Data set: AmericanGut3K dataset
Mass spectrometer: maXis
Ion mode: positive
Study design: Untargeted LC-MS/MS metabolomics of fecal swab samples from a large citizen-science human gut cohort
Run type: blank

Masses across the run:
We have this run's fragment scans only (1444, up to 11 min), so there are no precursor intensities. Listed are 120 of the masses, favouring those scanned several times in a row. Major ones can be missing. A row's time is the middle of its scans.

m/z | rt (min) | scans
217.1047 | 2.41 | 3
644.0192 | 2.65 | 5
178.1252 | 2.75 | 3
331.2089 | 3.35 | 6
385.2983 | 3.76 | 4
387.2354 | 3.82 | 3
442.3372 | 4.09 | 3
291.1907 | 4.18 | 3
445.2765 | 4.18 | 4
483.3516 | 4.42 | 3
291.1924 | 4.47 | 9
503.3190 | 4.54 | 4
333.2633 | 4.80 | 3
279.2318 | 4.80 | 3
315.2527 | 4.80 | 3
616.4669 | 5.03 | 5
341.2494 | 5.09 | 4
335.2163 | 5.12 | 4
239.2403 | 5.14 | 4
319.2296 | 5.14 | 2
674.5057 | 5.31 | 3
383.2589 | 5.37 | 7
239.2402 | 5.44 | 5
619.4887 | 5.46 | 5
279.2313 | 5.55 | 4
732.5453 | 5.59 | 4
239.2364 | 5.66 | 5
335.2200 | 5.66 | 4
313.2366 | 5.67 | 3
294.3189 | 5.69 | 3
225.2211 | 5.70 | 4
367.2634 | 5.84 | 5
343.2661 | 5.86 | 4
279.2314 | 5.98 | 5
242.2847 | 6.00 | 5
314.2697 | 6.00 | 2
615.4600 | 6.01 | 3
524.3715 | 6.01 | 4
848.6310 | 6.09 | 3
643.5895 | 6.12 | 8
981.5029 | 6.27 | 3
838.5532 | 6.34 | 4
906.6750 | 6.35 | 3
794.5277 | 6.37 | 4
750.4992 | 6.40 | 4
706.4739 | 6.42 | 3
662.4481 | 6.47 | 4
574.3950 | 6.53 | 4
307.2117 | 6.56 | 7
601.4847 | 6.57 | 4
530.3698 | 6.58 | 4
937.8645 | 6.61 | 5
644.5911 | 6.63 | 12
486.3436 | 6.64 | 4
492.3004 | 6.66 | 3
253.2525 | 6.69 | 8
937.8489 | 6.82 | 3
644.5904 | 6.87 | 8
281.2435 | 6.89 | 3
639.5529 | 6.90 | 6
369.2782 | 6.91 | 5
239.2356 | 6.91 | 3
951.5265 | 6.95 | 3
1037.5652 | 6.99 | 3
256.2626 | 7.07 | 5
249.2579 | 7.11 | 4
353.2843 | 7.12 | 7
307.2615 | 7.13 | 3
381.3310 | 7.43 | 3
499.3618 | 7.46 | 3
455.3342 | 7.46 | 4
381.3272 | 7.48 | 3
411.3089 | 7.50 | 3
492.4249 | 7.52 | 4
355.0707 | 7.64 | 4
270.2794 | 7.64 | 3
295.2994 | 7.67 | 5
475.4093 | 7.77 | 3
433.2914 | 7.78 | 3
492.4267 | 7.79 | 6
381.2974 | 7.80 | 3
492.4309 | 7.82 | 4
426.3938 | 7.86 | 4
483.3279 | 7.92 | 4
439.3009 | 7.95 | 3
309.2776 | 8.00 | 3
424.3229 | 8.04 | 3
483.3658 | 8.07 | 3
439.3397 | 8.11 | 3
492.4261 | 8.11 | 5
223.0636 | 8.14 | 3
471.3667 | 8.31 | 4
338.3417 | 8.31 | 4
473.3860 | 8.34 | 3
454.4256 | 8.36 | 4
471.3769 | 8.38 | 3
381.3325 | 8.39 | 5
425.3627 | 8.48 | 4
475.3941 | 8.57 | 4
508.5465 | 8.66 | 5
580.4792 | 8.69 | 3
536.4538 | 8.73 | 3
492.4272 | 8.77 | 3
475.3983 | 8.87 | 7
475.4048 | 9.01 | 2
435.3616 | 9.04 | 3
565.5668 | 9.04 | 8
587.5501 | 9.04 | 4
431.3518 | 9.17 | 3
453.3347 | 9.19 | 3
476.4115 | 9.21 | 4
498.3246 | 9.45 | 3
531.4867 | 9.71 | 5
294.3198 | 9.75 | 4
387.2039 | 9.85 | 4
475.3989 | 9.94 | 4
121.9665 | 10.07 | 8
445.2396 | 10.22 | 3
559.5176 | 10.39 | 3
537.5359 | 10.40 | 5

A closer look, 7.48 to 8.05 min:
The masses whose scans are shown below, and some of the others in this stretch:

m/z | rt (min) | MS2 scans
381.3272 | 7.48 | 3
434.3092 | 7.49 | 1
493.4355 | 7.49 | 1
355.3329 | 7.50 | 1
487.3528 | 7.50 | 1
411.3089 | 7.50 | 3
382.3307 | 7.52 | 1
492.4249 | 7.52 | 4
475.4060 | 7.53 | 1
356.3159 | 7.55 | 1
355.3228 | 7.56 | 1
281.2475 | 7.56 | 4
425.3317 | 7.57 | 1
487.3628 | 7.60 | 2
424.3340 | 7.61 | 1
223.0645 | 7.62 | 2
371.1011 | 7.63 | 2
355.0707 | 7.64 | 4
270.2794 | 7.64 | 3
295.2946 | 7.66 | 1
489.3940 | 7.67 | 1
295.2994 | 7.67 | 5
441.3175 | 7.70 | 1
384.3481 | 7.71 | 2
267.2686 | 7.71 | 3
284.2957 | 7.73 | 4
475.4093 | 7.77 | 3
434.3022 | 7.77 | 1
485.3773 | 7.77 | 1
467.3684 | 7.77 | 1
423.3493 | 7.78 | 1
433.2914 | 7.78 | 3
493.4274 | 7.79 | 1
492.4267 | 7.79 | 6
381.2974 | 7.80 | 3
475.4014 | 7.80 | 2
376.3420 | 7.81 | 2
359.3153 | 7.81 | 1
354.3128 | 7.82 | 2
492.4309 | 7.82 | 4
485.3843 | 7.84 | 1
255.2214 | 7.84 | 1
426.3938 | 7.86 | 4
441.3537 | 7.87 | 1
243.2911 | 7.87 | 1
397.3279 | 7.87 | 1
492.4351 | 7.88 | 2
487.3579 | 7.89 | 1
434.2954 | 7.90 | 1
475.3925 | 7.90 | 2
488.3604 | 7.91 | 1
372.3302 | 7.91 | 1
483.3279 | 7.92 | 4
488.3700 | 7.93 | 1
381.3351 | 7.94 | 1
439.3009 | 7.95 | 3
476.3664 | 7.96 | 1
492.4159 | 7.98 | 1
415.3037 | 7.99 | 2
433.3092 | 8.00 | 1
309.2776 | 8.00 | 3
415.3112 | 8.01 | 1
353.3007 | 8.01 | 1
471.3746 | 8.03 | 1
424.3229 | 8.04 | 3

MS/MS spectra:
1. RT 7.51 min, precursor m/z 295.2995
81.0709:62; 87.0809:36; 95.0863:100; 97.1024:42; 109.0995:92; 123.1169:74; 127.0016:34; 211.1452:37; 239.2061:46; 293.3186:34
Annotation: A weak lead: FOH 20:2, C20H38O, [M+H]+.

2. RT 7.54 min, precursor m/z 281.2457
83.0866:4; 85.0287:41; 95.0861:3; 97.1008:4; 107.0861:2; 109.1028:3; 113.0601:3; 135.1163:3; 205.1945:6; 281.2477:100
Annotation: C18H33O2+; most likely C18H32O2 as [M+H]+. No structure assigned. Confidence 0.81.
Peak formulas, by exact mass: m/z 85.0287 C4H5O2+ loss of C14H28 | m/z 95.0861 C7H11+ loss of C11H22O2 | m/z 97.1008 C7H13+ loss of C11H20O2 | m/z 107.0861 C8H11+ loss of C10H22O2 | m/z 113.0601 C6H9O2+ loss of C12H24 | m/z 135.1163 C10H15+ loss of C8H18O2 | m/z 205.1945 C15H25+ loss of C3H8O2 | m/z 281.2477 C18H33O2+ precursor
Candidates for C18H32O2 [M+H]+, with the chance of each: CCCCCCCCCCCCC1CC(=O)C=C(C)O1 (in silico) 14% | 5,5-dihexylcyclohexane-1,3-dione, CCCCCCC1(CCCCCC)CC(=O)CC(=O)C1 4% | other 82%

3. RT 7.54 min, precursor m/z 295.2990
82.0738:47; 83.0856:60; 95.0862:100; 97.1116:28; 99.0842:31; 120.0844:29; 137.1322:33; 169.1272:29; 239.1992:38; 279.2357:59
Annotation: Best ion formula, uncertain: C20H39O+.

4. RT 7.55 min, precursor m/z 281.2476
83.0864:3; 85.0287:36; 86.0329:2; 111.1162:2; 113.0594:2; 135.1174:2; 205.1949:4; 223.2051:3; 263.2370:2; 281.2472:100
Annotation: Composition C18H33O2+; not identified further. Confidence 0.99.
Peak formulas, by exact mass: m/z 83.0864 C6H11+ loss of C12H22O2 | m/z 85.0287 C4H5O2+ loss of C14H28 | m/z 111.1162 C8H15+ loss of C10H18O2 | m/z 113.0594 C6H9O2+ loss of C12H24 | m/z 135.1174 C10H15+ loss of C8H18O2 | m/z 205.1949 C15H25+ loss of C3H8O2 | m/z 223.2051 C15H27O+ loss of C3H6O | m/z 263.2370 C18H31O+ loss of H2O | m/z 281.2472 C18H33O2+ precursor

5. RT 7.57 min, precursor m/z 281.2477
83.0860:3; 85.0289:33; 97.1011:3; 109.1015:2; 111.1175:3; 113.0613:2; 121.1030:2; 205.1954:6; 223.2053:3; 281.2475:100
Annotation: C18H33O2+; most likely C18H32O2 as [M+H]+. No structure assigned. Confidence 0.82.
Peak formulas, by exact mass: m/z 83.0860 C6H11+ loss of C12H22O2 | m/z 85.0289 C4H5O2+ loss of C14H28 | m/z 97.1011 C7H13+ loss of C11H20O2 | m/z 109.1015 C8H13+ loss of C10H20O2 | m/z 111.1175 C8H15+ loss of C10H18O2 | m/z 205.1954 C15H25+ loss of C3H8O2 | m/z 223.2053 C15H27O+ loss of C3H6O | m/z 281.2475 C18H33O2+ precursor
Candidates for C18H32O2 [M+H]+, with the chance of each: CCCCCCCCCCCCC1CC(=O)C=C(C)O1 (in silico) 14% | 5,5-dihexylcyclohexane-1,3-dione, CCCCCCC1(CCCCCC)CC(=O)CC(=O)C1 4% | other 82%

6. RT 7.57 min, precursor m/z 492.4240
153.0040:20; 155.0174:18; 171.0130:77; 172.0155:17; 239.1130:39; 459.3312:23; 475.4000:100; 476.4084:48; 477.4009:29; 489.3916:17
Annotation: No confident formula. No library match.

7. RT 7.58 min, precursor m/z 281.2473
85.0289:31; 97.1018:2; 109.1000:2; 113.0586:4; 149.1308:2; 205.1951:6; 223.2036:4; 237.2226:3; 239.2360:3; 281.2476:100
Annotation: C18H33O2+; most likely C18H32O2 as [M+H]+. No structure assigned. Confidence 0.82.
Peak formulas, by exact mass: m/z 85.0289 C4H5O2+ loss of C14H28 | m/z 97.1018 C7H13+ loss of C11H20O2 | m/z 109.1000 C8H13+ loss of C10H20O2 | m/z 113.0586 C6H9O2+ loss of C12H24 | m/z 205.1951 C15H25+ loss of C3H8O2 | m/z 239.2360 C16H31O+ loss of C2H2O | m/z 281.2476 C18H33O2+ precursor
Candidates for C18H32O2 [M+H]+, with the chance of each: CCCCCCCCCCCCC1CC(=O)C=C(C)O1 (in silico) 14% | 5,5-dihexylcyclohexane-1,3-dione, CCCCCCC1(CCCCCC)CC(=O)CC(=O)C1 4% | other 82%

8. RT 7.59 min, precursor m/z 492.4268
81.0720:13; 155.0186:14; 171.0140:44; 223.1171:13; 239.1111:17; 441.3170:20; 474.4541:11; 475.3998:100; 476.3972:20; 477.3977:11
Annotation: Mass differences fit NH3 to 475.3998. No confident formula. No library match.

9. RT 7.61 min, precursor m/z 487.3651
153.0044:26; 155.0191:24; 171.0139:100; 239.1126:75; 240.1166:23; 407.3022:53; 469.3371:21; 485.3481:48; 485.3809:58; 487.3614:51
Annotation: No confident formula. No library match.

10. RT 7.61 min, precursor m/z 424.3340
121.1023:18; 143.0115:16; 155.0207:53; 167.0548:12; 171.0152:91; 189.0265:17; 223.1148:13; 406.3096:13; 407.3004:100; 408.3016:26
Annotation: No confident formula. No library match.

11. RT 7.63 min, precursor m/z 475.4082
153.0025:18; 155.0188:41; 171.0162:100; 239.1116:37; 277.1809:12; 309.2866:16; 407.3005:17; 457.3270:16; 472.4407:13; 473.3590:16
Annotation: No confident formula. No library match.

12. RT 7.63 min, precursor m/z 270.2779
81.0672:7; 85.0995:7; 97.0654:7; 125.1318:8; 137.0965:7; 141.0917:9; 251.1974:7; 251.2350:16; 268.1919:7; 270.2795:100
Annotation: Best ion formula, uncertain: C17H36NO+. This scan alone may not settle the call.

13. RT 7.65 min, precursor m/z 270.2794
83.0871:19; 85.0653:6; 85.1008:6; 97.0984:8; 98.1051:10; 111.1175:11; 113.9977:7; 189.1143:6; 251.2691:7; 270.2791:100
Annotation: Best ion formula, uncertain: C17H36NO+.

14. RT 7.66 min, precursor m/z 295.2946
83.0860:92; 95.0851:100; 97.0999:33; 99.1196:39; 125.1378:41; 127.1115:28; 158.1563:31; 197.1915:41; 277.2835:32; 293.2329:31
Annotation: Mass differences fit H2O to 277.2835. Low-mass fragments fit 95.0851 C7H11+, 83.0860 C6H11+. No confident formula. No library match.

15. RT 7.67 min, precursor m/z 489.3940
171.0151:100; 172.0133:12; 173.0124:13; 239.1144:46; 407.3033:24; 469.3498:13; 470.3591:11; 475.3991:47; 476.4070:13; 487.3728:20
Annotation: Best ion formula, uncertain: C31H53O4+. Much of the strong signal is not assigned to this ion.

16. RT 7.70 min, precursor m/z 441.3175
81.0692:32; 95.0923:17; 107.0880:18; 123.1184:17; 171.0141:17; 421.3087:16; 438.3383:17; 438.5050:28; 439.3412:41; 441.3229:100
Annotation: Mass differences fit HF to 421.3087. Low-mass fragments fit 81.0692 C6H9+. No confident formula. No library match.

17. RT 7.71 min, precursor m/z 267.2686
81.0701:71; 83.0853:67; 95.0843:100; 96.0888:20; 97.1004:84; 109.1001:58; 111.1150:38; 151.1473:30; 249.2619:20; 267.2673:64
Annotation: Composition C18H35O+; not identified further. Confidence 1.00.
Peak formulas, by exact mass: m/z 81.0701 C6H9+ loss of C12H26O | m/z 83.0853 C6H11+ loss of C12H24O | m/z 95.0843 C7H11+ loss of C11H24O | m/z 97.1004 C7H13+ loss of C11H22O | m/z 109.1001 C8H13+ loss of C10H22O | m/z 151.1473 C11H19+ loss of C7H16O | m/z 267.2673 C18H35O+ precursor

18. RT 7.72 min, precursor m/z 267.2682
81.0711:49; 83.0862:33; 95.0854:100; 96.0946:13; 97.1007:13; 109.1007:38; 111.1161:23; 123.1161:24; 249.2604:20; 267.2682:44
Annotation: Composition C18H35O+; not identified further. Possibly formed in the source. Confidence 0.91.
Peak formulas, by exact mass: m/z 83.0862 C6H11+ loss of C12H24O | m/z 95.0854 C7H11+ loss of C11H24O | m/z 97.1007 C7H13+ loss of C11H22O | m/z 109.1007 C8H13+ loss of C10H22O | m/z 111.1161 C8H15+ loss of C10H20O | m/z 123.1161 C9H15+ loss of C9H20O | m/z 267.2682 C18H35O+ precursor

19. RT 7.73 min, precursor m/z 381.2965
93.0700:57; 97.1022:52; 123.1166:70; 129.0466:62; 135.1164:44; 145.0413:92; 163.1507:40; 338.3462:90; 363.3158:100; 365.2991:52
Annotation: Low-mass fragments fit 135.1164 C10H15+, 123.1166 C9H15+, 93.0700 C7H9+. No confident formula. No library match.

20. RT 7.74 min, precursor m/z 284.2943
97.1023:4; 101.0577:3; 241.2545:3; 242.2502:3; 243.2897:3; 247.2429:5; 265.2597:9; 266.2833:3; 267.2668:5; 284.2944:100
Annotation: Composition C18H38NO+; not identified further.

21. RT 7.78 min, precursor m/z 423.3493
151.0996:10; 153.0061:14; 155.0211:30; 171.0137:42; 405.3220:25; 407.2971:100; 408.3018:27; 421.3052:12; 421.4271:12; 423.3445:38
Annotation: No confident formula. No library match.

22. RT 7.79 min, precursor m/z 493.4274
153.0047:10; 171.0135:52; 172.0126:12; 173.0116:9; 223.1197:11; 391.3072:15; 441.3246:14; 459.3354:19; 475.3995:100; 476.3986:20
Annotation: Mass differences fit NH3 to 476.3986. No confident formula. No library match.

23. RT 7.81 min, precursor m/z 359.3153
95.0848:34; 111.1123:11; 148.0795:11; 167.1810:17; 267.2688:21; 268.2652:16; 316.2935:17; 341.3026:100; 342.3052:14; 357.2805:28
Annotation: A weak lead: MG 18:0, C21H42O4, [M+H]+. Confidence 0.57.
Peak formulas, by exact mass: m/z 95.0848 C7H11+ | m/z 267.2688 C18H35O+ loss of C3H8O3 | m/z 341.3026 C21H41O3+ loss of H2O

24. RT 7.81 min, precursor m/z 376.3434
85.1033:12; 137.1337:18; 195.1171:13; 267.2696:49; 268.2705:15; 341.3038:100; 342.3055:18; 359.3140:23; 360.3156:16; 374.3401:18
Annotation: Comes out with scan 23, and the two masses fit one molecule, C21H42O4, as [M+H]+ there and [M+NH4]+ here. A weak lead: MG 18:0, C21H42O4, [M+NH4]+.

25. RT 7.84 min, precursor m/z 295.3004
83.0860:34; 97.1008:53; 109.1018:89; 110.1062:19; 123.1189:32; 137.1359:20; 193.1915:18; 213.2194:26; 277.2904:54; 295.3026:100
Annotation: Best ion formula, uncertain: C20H39O+.

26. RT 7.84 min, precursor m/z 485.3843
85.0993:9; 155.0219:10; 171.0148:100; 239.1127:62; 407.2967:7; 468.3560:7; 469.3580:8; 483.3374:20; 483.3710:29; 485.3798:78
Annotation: Best ion formula, uncertain: C28H53O6+. This scan alone may not settle the call. Much of the strong signal is not assigned to this ion.

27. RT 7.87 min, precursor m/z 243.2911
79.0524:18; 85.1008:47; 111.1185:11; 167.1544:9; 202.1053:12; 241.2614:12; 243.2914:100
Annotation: No confident formula. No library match.

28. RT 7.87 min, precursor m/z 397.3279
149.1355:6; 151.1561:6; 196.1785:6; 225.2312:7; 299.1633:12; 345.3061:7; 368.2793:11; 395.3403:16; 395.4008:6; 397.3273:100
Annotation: Best ion formula, uncertain: C22H46NaO4+. Another ion of the same compound would help confirm this.

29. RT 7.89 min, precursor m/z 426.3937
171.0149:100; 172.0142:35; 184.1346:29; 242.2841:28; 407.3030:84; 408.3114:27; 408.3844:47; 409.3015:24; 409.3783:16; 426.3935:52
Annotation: Best ion formula, uncertain: C26H52NO3+. Much of the strong signal is not assigned to this ion.

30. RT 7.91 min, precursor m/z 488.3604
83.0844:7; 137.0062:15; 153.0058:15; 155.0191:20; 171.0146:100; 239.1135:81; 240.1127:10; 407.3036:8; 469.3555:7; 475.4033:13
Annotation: Low-mass fragments fit 83.0844 C6H11+. No confident formula. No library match.

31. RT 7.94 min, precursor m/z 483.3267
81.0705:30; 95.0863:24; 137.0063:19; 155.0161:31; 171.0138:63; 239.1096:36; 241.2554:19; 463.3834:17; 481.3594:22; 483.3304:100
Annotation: Low-mass fragments fit 95.0863 C7H11+, 81.0705 C6H9+. No confident formula. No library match.

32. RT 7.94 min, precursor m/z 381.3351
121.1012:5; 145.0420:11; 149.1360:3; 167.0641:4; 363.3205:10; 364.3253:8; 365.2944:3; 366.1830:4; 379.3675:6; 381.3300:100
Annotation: Low-mass fragments fit 121.1012 C9H13+. No confident formula. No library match.

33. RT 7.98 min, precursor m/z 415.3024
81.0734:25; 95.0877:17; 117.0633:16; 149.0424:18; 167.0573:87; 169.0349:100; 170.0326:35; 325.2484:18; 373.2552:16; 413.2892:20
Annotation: Mass differences fit C3H6 to 373.2552. No confident formula. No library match.

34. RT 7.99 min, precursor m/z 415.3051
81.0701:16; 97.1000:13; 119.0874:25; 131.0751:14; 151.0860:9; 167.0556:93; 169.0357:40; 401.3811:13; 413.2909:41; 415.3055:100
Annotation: Low-mass fragments fit 97.1000 C7H13+, 81.0701 C6H9+. No confident formula. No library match.

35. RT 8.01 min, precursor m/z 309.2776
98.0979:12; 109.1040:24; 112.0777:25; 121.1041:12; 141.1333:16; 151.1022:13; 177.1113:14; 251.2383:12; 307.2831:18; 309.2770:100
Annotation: Best ion formula, uncertain: C20H37O2+. This scan alone may not settle the call.

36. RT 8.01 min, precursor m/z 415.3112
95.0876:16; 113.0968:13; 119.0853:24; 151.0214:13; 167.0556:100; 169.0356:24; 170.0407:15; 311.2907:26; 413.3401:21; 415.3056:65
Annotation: Low-mass fragments fit 119.0853 C9H11+, 113.0968 C7H13O+. No confident formula. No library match.

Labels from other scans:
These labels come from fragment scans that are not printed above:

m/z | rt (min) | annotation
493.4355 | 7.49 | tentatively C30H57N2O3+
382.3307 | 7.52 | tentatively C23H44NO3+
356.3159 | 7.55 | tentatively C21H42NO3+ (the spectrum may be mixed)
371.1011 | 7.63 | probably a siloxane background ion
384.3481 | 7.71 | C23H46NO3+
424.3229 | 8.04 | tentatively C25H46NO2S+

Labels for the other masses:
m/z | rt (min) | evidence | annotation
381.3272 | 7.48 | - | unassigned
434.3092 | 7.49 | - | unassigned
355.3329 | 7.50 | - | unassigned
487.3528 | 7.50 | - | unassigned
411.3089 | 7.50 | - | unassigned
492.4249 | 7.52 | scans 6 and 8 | unassigned
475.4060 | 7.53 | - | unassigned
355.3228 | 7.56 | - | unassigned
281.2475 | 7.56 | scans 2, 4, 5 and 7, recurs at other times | probably C18H32O2 [M+H]+ (perhaps background, or a peak's tail)
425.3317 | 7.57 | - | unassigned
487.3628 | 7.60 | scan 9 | unassigned
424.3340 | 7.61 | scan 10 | unassigned
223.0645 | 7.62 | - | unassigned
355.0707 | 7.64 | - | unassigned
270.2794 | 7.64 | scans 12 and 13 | tentatively C17H36NO+
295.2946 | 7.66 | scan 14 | unassigned
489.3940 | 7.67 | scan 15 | tentatively C31H53O4+ (the spectrum may be mixed)
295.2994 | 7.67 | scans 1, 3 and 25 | tentatively FOH 20:2, C20H38O [M+H]+
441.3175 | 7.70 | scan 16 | unassigned
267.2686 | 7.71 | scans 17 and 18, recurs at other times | C18H35O+ (perhaps background, or a peak's tail)
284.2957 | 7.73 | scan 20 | probably C18H38NO+
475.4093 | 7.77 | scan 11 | unassigned
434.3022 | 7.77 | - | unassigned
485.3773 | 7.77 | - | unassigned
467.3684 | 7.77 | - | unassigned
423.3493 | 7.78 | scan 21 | unassigned
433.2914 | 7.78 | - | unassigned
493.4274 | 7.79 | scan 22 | unassigned
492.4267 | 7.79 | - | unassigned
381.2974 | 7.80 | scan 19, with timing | probably [M+Na]+ of the molecule that gives 359.3153 (tentatively MG 18:0)
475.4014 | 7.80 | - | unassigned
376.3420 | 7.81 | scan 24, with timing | probably [M+NH4]+ of the molecule that gives 359.3153 (tentatively MG 18:0)
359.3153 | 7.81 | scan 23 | tentatively MG 18:0, C21H42O4 [M+H]+
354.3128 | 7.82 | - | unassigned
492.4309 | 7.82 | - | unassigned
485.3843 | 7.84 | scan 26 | tentatively C28H53O6+ (the spectrum may be mixed)
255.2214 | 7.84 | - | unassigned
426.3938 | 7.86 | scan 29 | tentatively C26H52NO3+ (the spectrum may be mixed)
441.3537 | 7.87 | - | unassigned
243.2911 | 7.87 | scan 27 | unassigned
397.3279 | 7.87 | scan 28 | tentatively C22H46NaO4+
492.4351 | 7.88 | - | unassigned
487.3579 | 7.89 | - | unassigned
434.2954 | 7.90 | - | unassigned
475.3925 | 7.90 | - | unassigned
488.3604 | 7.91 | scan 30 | unassigned
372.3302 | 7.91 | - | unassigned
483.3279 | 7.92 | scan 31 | unassigned
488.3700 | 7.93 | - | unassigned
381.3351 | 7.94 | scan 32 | unassigned
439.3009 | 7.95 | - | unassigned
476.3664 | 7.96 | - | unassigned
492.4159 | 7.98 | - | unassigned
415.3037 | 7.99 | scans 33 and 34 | unassigned
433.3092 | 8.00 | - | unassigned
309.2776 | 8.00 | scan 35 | tentatively C20H37O2+
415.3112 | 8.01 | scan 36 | unassigned
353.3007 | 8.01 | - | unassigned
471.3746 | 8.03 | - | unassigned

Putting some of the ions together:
- At 7.81 min, 3 masses probably come from one molecule, tentatively MG 18:0 (C21H42O4): 359.3153 [M+H]+, 381.2974 [M+Na]+ and 376.3420 [M+NH4]+.